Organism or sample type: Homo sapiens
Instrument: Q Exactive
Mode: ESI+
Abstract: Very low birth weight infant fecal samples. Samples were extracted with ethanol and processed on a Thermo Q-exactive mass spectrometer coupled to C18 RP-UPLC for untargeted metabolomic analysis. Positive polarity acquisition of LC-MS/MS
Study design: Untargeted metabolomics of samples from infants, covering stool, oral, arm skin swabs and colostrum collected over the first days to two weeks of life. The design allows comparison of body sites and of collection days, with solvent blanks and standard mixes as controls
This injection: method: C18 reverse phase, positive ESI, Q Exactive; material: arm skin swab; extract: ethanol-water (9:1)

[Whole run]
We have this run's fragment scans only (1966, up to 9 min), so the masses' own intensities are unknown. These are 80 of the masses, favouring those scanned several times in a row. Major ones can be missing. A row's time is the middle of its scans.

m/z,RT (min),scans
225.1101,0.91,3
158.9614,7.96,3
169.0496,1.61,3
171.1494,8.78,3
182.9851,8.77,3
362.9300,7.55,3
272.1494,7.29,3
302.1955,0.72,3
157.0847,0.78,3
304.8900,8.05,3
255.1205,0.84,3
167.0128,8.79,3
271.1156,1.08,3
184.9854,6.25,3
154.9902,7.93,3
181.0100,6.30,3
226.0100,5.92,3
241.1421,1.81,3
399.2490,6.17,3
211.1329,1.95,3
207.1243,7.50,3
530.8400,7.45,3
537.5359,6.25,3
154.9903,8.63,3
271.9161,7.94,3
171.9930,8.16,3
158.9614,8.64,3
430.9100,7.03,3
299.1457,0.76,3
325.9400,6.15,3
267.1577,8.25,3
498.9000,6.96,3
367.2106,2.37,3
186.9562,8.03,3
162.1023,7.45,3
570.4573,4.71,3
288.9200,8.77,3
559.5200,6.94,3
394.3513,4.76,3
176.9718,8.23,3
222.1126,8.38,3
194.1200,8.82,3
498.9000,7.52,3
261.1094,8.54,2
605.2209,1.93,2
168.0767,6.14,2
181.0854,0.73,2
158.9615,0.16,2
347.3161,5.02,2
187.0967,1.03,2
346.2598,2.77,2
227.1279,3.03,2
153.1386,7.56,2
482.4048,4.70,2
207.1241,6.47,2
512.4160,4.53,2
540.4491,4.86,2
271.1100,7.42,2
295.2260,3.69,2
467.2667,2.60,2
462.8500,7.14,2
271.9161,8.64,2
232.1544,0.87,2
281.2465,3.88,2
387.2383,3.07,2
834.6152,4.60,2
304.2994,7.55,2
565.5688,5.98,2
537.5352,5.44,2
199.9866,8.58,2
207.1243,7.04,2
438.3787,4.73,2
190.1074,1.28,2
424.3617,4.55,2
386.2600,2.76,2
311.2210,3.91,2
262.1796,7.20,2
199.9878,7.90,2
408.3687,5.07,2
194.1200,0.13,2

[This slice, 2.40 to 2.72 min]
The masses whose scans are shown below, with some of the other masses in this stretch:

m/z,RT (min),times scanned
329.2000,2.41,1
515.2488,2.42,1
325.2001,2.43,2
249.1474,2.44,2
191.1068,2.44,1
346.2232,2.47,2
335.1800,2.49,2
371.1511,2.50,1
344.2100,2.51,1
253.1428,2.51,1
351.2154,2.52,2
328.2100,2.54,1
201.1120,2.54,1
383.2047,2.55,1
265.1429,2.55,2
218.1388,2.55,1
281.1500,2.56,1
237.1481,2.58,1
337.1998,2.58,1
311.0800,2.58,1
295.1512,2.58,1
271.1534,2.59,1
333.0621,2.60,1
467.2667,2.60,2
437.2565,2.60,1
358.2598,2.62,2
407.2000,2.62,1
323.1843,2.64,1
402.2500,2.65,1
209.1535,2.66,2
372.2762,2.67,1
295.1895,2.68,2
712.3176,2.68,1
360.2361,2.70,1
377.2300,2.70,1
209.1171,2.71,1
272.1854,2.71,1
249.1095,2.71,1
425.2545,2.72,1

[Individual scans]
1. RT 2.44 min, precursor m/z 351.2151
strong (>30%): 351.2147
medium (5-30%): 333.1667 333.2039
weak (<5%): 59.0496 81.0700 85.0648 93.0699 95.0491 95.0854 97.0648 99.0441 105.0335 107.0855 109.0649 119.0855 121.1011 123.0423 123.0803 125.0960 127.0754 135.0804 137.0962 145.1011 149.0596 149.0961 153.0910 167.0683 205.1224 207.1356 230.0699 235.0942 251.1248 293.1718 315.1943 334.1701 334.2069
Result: Ion formula probably C18H32NaO5+. Confidence 0.56.
Peak assignments:
- 59.0496 = C3H7O+
- 81.0700 = C6H9+
- 85.0648 = C5H9O+
- 93.0699 = C7H9+
- 95.0491 = C6H7O+
- 95.0854 = C7H11+
- 97.0648 = C6H9O+
- 99.0441 = C5H7O2+
- 105.0335 = C7H5O+
- 107.0855 = C8H11+
- 109.0649 = C7H9O+
- 119.0855 = C9H11+
- 121.1011 = C9H13+
- 123.0423 = C5H8NaO2+
- 125.0960 = C8H13O+
- 127.0754 = C7H11O2+
- 135.0804 = C9H11O+
- 137.0962 = C9H13O+
- 145.1011 = C11H13+
- 149.0596 = C9H9O2+
- 149.0961 = C10H13O+
- 153.0910 = C9H13O2+
- 167.0683 = C7H12NaO3+
- 207.1356 = C11H20NaO2+
- 235.0942 = C11H16NaO4+
- 251.1248 = C12H20NaO4+
- 293.1718 = C15H26NaO4+
- 333.2039 = C18H30NaO4+
- 351.2147 = C18H32NaO5+ precursor

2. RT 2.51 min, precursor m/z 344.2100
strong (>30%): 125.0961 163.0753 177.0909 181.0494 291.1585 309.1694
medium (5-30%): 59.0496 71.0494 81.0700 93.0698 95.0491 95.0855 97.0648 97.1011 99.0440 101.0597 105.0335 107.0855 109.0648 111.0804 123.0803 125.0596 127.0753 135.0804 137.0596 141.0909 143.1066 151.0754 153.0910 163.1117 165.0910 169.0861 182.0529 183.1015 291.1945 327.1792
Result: Fragments with one fitting formula: 107.0855 C8H11+, 97.1011 C7H13+, 95.0855 C7H11+, 93.0698 C7H9+, 81.0700 C6H9+, 59.0496 C3H7O+.

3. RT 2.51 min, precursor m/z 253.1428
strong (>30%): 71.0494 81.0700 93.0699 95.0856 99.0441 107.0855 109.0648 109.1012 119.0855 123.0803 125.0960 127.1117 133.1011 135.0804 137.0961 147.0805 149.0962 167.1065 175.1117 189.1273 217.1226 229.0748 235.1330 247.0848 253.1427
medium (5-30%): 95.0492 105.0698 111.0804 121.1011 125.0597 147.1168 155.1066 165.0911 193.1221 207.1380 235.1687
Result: Ion formula C14H21O4+; adduct and structure open. Confidence 1.00.
Peak assignments:
- 71.0494 = C4H7O+
- 81.0700 = C6H9+
- 93.0699 = C7H9+
- 95.0492 = C6H7O+
- 95.0856 = C7H11+
- 99.0441 = C5H7O2+
- 105.0698 = C8H9+
- 107.0855 = C8H11+
- 109.0648 = C7H9O+
- 109.1012 = C8H13+
- 111.0804 = C7H11O+
- 119.0855 = C9H11+
- 121.1011 = C9H13+
- 125.0597 = C7H9O2+
- 125.0960 = C8H13O+
- 127.1117 = C8H15O+
- 133.1011 = C10H13+
- 135.0804 = C9H11O+
- 137.0961 = C9H13O+
- 147.0805 = C10H11O+
- 147.1168 = C11H15+
- 149.0962 = C10H13O+
- 155.1066 = C9H15O2+
- 165.0911 = C10H13O2+
- 167.1065 = C10H15O2+
- 175.1117 = C12H15O+
- 189.1273 = C13H17O+
- 193.1221 = C12H17O2+
- 207.1380 = C13H19O2+
- 217.1226 = C14H17O2+
- 235.1330 = C14H19O3+
- 253.1427 = C14H21O4+ precursor

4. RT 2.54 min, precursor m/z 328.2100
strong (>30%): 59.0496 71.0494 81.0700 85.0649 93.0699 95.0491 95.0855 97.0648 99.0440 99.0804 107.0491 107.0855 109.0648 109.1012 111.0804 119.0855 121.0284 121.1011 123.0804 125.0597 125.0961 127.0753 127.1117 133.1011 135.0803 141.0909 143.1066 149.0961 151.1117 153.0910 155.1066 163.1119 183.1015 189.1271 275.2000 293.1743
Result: Ion formula probably C17H30NO5+. This spectrum alone may not be enough to confirm it. Confidence 0.54.
Peak assignments:
- 59.0496 = C3H7O+
- 71.0494 = C4H7O+
- 81.0700 = C6H9+
- 85.0649 = C5H9O+
- 93.0699 = C7H9+
- 95.0491 = C6H7O+
- 95.0855 = C7H11+
- 97.0648 = C6H9O+
- 99.0440 = C5H7O2+
- 99.0804 = C6H11O+
- 107.0491 = C7H7O+
- 107.0855 = C8H11+
- 109.0648 = C7H9O+
- 109.1012 = C8H13+
- 111.0804 = C7H11O+
- 119.0855 = C9H11+
- 121.0284 = C7H5O2+
- 121.1011 = C9H13+
- 125.0597 = C7H9O2+
- 125.0961 = C8H13O+
- 127.0753 = C7H11O2+
- 127.1117 = C8H15O+
- 133.1011 = C10H13+
- 135.0803 = C9H11O+
- 141.0909 = C8H13O2+
- 143.1066 = C8H15O2+
- 149.0961 = C10H13O+
- 151.1117 = C10H15O+
- 153.0910 = C9H13O2+
- 155.1066 = C9H15O2+
- 163.1119 = C11H15O+
- 183.1015 = C10H15O3+
- 293.1743 = C17H25O4+

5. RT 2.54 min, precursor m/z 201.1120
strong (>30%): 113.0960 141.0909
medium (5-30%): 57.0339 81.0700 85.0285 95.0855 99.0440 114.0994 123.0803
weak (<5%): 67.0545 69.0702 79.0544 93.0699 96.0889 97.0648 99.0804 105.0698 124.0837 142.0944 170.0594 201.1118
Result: Likely formula C10H16O4 ([M+H]+, ion C10H17O4+). Confidence 0.87.
Peak assignments:
- 57.0339 = C3H5O+
- 81.0700 = C6H9+
- 85.0285 = C4H5O2+
- 95.0855 = C7H11+
- 99.0440 = C5H7O2+
- 99.0804 = C6H11O+
- 113.0960 = C7H13O+
- 141.0909 = C8H13O2+
- 201.1118 = C10H17O4+ precursor

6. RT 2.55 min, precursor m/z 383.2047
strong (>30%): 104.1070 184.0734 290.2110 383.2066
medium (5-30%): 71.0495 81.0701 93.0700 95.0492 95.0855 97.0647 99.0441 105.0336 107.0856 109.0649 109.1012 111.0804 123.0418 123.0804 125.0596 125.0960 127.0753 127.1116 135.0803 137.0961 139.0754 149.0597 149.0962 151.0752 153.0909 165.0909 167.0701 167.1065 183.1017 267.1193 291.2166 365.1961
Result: Losses from the precursor: H2O to 365.1961. Fragments with one fitting formula: 109.1012 C8H13+, 107.0856 C8H11+, 104.1070 C5H14NO+, 95.0855 C7H11+, 93.0700 C7H9+, 81.0701 C6H9+. Possible markers: 104.1070 (choline).

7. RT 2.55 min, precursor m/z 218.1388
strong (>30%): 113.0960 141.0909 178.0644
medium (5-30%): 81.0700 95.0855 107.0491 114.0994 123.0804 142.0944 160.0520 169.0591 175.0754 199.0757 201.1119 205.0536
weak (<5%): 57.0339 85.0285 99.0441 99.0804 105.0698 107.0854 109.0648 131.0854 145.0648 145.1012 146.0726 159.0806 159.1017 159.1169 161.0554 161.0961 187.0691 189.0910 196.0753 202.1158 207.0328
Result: Elutes with scan 5, and the two masses fit one molecule, C10H16O4, as [M+H]+ there and [M+NH4]+ here. That would make the ion C10H20NO4+.
Peak assignments:
- 81.0700 = C6H9+
- 85.0285 = C4H5O2+
- 95.0855 = C7H11+
- 107.0491 = C7H7O+
- 109.0648 = C7H9O+
- 113.0960 = C7H13O+
- 141.0909 = C8H13O2+
- 201.1119 = C10H17O4+

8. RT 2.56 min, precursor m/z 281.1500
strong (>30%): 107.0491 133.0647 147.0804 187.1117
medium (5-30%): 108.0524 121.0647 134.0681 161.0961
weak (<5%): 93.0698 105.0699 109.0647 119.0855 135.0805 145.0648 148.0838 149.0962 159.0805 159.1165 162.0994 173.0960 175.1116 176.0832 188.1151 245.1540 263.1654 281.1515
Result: Ion formula probably C14H21N2O4+. This spectrum alone may not be enough to confirm it. Confidence 0.64.
Peak assignments:
- 107.0491 = C7H7O+
- 121.0647 = C8H9O+
- 133.0647 = C9H9O+
- 145.0648 = C10H9O+
- 147.0804 = C10H11O+
- 161.0961 = C11H13O+
- 187.1117 = C13H15O+
- 281.1515 = C14H21N2O4+ precursor

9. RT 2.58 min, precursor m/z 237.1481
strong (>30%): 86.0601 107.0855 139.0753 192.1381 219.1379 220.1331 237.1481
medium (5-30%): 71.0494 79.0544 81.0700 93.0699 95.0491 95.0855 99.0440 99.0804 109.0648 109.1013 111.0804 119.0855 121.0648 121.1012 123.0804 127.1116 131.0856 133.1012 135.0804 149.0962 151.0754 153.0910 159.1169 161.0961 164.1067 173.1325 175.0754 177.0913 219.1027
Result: Likely formula C14H20O3 ([M+H]+, ion C14H21O3+). Confidence 0.85.
Peak assignments:
- 71.0494 = C4H7O+
- 79.0544 = C6H7+
- 81.0700 = C6H9+
- 93.0699 = C7H9+
- 95.0491 = C6H7O+
- 95.0855 = C7H11+
- 99.0440 = C5H7O2+
- 99.0804 = C6H11O+
- 107.0855 = C8H11+
- 109.0648 = C7H9O+
- 109.1013 = C8H13+
- 111.0804 = C7H11O+
- 119.0855 = C9H11+
- 121.0648 = C8H9O+
- 121.1012 = C9H13+
- 127.1116 = C8H15O+
- 131.0856 = C10H11+
- 133.1012 = C10H13+
- 135.0804 = C9H11O+
- 139.0753 = C8H11O2+
- 149.0962 = C10H13O+
- 151.0754 = C9H11O2+
- 153.0910 = C9H13O2+
- 159.1169 = C12H15+
- 161.0961 = C11H13O+
- 173.1325 = C13H17+
- 175.0754 = C11H11O2+
- 177.0913 = C11H13O2+
- 219.1379 = C14H19O2+
- 237.1481 = C14H21O3+ precursor

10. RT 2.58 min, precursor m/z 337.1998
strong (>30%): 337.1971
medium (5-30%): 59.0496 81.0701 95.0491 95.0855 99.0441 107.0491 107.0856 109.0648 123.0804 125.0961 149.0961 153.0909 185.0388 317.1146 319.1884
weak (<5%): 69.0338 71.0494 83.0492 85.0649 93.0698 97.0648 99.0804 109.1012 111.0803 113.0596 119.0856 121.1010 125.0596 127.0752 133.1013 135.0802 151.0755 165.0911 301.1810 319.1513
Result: Losses from the precursor: H2O to 319.1884, 2 H2O to 301.1810. Formula candidates: C19H29O5+, score 0.87. Under C19H29O5+: assigned ions: 319.1884 C19H27O4+, 301.1810 C19H25O3+, 165.0911 C10H13O2+, 153.0909 C9H13O2+, 151.0755 C9H11O2+, 149.0961 C10H13O+, 135.0802 C9H11O+, 133.1013 C10H13+, 127.0752 C7H11O2+, 125.0961 C8H13O+, 125.0596 C7H9O2+, 121.1010 C9H13+, 119.0856 C9H11+, 113.0596 C6H9O2+, 111.0803 C7H11O+, 109.1012 C8H13+, 109.0648 C7H9O+, 107.0856 C8H11+, 107.0491 C7H7O+, 99.0804 C6H11O+, 99.0441 C5H7O2+, 97.0648 C6H9O+, 95.0855 C7H11+, 95.0491 C6H7O+, 93.0698 C7H9+, 85.0649 C5H9O+, 83.0492 C5H7O+, 81.0701 C6H9+, 71.0494 C4H7O+, 69.0338 C4H5O+, 59.0496 C3H7O+.

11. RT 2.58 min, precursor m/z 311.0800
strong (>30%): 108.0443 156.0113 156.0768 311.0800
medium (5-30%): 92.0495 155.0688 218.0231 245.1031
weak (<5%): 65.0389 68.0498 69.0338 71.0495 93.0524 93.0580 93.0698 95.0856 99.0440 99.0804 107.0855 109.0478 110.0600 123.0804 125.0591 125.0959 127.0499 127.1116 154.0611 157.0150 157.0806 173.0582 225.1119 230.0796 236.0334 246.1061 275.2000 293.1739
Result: [M+H]+, C12H14N4O4S, COc1cc(NS(=O)(=O)c2ccc(N)cc2)nc(OC)n1, Sulfadimethoxine [level 2] Alternative with the same formula: Sulfadoxine (COc1ncnc(NS(=O)(=O)c2ccc(N)cc2)c1OC).
Peak assignments:
- 65.0389 = C5H5+
- 92.0495 = C6H6N+
- 108.0443 = C6H6NO+
- 110.0600 = C6H8NO+
- 127.0499 = C5H7N2O2+
- 154.0611 = C6H8N3O2+
- 156.0113 = C6H6NO2S+
- 156.0768 = C6H10N3O2+
- 218.0231 = C6H8N3O4S+
- 245.1031 = C12H13N4O2+
- 311.0800 = C12H15N4O4S+ precursor

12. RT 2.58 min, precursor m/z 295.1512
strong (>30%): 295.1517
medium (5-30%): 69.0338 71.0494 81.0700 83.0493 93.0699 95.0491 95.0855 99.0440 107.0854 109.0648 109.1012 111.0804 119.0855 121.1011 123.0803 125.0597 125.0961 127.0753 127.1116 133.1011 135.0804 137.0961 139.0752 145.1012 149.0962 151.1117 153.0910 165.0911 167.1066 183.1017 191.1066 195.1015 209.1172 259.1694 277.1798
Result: Ion formula probably C16H23O5+. This scan alone may not settle the call. Confidence 0.71.
Peak assignments:
- 69.0338 = C4H5O+
- 71.0494 = C4H7O+
- 81.0700 = C6H9+
- 83.0493 = C5H7O+
- 93.0699 = C7H9+
- 95.0491 = C6H7O+
- 95.0855 = C7H11+
- 99.0440 = C5H7O2+
- 107.0854 = C8H11+
- 109.0648 = C7H9O+
- 109.1012 = C8H13+
- 111.0804 = C7H11O+
- 119.0855 = C9H11+
- 121.1011 = C9H13+
- 125.0597 = C7H9O2+
- 125.0961 = C8H13O+
- 127.0753 = C7H11O2+
- 127.1116 = C8H15O+
- 133.1011 = C10H13+
- 135.0804 = C9H11O+
- 137.0961 = C9H13O+
- 139.0752 = C8H11O2+
- 145.1012 = C11H13+
- 149.0962 = C10H13O+
- 151.1117 = C10H15O+
- 153.0910 = C9H13O2+
- 165.0911 = C10H13O2+
- 167.1066 = C10H15O2+
- 183.1017 = C10H15O3+
- 191.1066 = C12H15O2+
- 195.1015 = C11H15O3+
- 209.1172 = C12H17O3+
- 295.1517 = C16H23O5+ precursor

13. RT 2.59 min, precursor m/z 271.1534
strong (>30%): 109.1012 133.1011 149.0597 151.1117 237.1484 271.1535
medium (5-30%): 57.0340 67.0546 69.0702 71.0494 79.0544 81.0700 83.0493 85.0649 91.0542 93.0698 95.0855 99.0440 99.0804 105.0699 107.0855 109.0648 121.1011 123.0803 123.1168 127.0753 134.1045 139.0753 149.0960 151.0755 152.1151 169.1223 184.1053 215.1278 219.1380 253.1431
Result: Ion formula probably C14H23O5+. This scan alone may not settle the call. Confidence 0.72.
Peak assignments:
- 57.0340 = C3H5O+
- 67.0546 = C5H7+
- 69.0702 = C5H9+
- 71.0494 = C4H7O+
- 79.0544 = C6H7+
- 81.0700 = C6H9+
- 83.0493 = C5H7O+
- 85.0649 = C5H9O+
- 91.0542 = C7H7+
- 93.0698 = C7H9+
- 95.0855 = C7H11+
- 99.0440 = C5H7O2+
- 99.0804 = C6H11O+
- 105.0699 = C8H9+
- 107.0855 = C8H11+
- 109.0648 = C7H9O+
- 109.1012 = C8H13+
- 121.1011 = C9H13+
- 123.1168 = C9H15+
- 127.0753 = C7H11O2+
- 133.1011 = C10H13+
- 139.0753 = C8H11O2+
- 149.0597 = C9H9O2+
- 149.0960 = C10H13O+
- 151.0755 = C9H11O2+
- 151.1117 = C10H15O+
- 169.1223 = C10H17O2+
- 215.1278 = C11H19O4+
- 253.1431 = C14H21O4+
- 271.1535 = C14H23O5+ precursor

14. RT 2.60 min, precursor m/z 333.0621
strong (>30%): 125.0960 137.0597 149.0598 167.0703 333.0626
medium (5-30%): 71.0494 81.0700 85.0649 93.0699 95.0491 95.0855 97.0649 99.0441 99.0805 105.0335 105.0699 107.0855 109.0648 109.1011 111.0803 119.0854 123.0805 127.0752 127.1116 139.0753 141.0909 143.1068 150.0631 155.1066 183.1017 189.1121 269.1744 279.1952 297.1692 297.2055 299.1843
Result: Elutes with scan 11, and the two masses fit one molecule, C12H14N4O4S, as [M+H]+ there and [M+Na]+ here. [M+Na]+ of C12H14N4O4S; best candidate, uncertain: Sulfadimethoxine, COc1cc(NS(=O)(=O)c2ccc(N)cc2)nc(OC)n1. This ion alone may not settle the call. Confidence 0.51.
Peak assignments:
- 71.0494 = C4H7O+
- 81.0700 = C6H9+
- 85.0649 = C5H9O+
- 93.0699 = C7H9+
- 95.0491 = C6H7O+
- 95.0855 = C7H11+
- 97.0649 = C6H9O+
- 99.0441 = C5H7O2+
- 99.0805 = C6H11O+
- 105.0335 = C7H5O+
- 105.0699 = C8H9+
- 107.0855 = C8H11+
- 109.0648 = C7H9O+
- 109.1011 = C8H13+
- 111.0803 = C7H11O+
- 119.0854 = C9H11+
- 125.0960 = C8H13O+
- 127.0752 = C7H11O2+
- 137.0597 = C8H9O2+
- 139.0753 = C8H11O2+
- 141.0909 = C8H13O2+
- 149.0598 = C9H9O2+
- 167.0703 = C9H11O3+
- 333.0626 = C12H14N4NaO4S+ precursor

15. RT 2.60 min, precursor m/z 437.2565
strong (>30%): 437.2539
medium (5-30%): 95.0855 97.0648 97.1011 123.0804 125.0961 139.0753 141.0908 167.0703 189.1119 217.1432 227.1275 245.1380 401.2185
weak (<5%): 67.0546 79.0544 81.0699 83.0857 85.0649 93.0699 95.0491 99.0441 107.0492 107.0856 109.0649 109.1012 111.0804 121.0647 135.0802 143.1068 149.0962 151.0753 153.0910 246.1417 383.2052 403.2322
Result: Fragments with one fitting formula: 109.1012 C8H13+, 107.0856 C8H11+, 97.1011 C7H13+, 95.0855 C7H11+, 93.0699 C7H9+, 83.0857 C6H11+, 81.0699 C6H9+, 79.0544 C6H7+, 67.0546 C5H7+. Formula candidates: C24H37O7+, score 0.40.

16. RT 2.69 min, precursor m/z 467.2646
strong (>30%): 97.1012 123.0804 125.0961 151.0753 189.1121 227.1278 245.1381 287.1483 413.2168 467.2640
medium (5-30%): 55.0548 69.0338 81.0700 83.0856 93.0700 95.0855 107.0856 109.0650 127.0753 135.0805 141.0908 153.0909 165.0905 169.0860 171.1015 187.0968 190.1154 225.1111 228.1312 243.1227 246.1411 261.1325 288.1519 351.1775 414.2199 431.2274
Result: Fragments with one fitting formula: 107.0856 C8H11+, 97.1012 C7H13+, 95.0855 C7H11+, 93.0700 C7H9+, 83.0856 C6H11+, 81.0700 C6H9+, 55.0548 C4H7+. Formula candidates: C25H39O8+, score 0.43.

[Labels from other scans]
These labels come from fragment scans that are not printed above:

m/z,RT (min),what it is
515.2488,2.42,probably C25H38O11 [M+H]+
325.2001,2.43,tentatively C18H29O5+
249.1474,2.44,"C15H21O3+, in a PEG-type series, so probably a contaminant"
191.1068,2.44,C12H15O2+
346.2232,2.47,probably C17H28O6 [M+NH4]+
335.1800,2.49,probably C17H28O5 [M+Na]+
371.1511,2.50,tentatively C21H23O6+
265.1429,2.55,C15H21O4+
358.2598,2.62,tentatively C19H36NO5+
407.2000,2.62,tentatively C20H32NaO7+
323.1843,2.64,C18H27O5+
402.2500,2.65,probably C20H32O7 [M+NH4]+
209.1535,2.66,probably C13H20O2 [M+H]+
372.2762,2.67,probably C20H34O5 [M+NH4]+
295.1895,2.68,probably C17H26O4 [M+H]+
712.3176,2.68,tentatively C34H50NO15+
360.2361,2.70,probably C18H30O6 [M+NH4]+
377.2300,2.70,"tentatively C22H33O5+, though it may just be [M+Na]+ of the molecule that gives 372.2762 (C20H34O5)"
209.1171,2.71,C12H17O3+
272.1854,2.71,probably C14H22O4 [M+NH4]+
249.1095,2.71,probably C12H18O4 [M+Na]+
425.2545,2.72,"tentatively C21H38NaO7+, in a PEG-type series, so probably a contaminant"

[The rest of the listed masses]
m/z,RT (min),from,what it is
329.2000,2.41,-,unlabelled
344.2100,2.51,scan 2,unlabelled
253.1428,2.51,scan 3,C14H21O4+
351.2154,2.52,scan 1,tentatively C18H32NaO5+
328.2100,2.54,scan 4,tentatively C17H30NO5+
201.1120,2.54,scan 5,probably C10H16O4 [M+H]+
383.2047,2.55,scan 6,unlabelled
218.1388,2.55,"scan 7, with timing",probably [M+NH4]+ of the molecule that gives 201.1120 (C10H16O4)
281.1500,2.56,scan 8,tentatively C14H21N2O4+
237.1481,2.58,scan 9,probably C14H20O3 [M+H]+
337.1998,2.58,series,"likely an ethoxylated polymer, one of a series 44.026 Da apart in neutral mass"
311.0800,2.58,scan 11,"putatively Sulfadimethoxine or an isomer, C12H14N4O4S [M+H]+, often an added standard"
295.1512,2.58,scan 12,tentatively C16H23O5+
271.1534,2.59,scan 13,tentatively C14H23O5+
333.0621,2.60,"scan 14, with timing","probably [M+Na]+ of the molecule that gives 311.0800 (putatively Sulfadimethoxine or an isomer), often an added standard"
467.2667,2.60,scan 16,unlabelled
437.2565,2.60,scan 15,unlabelled

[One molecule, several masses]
- At 2.54 min, 2 masses probably come from one molecule, C10H16O4: 201.1120 [M+H]+ and 218.1388 [M+NH4]+.
- At 2.58 min, 2 masses probably come from one molecule, putatively Sulfadimethoxine or an isomer (C12H14N4O4S), often an added standard: 311.0800 [M+H]+ and 333.0621 [M+Na]+.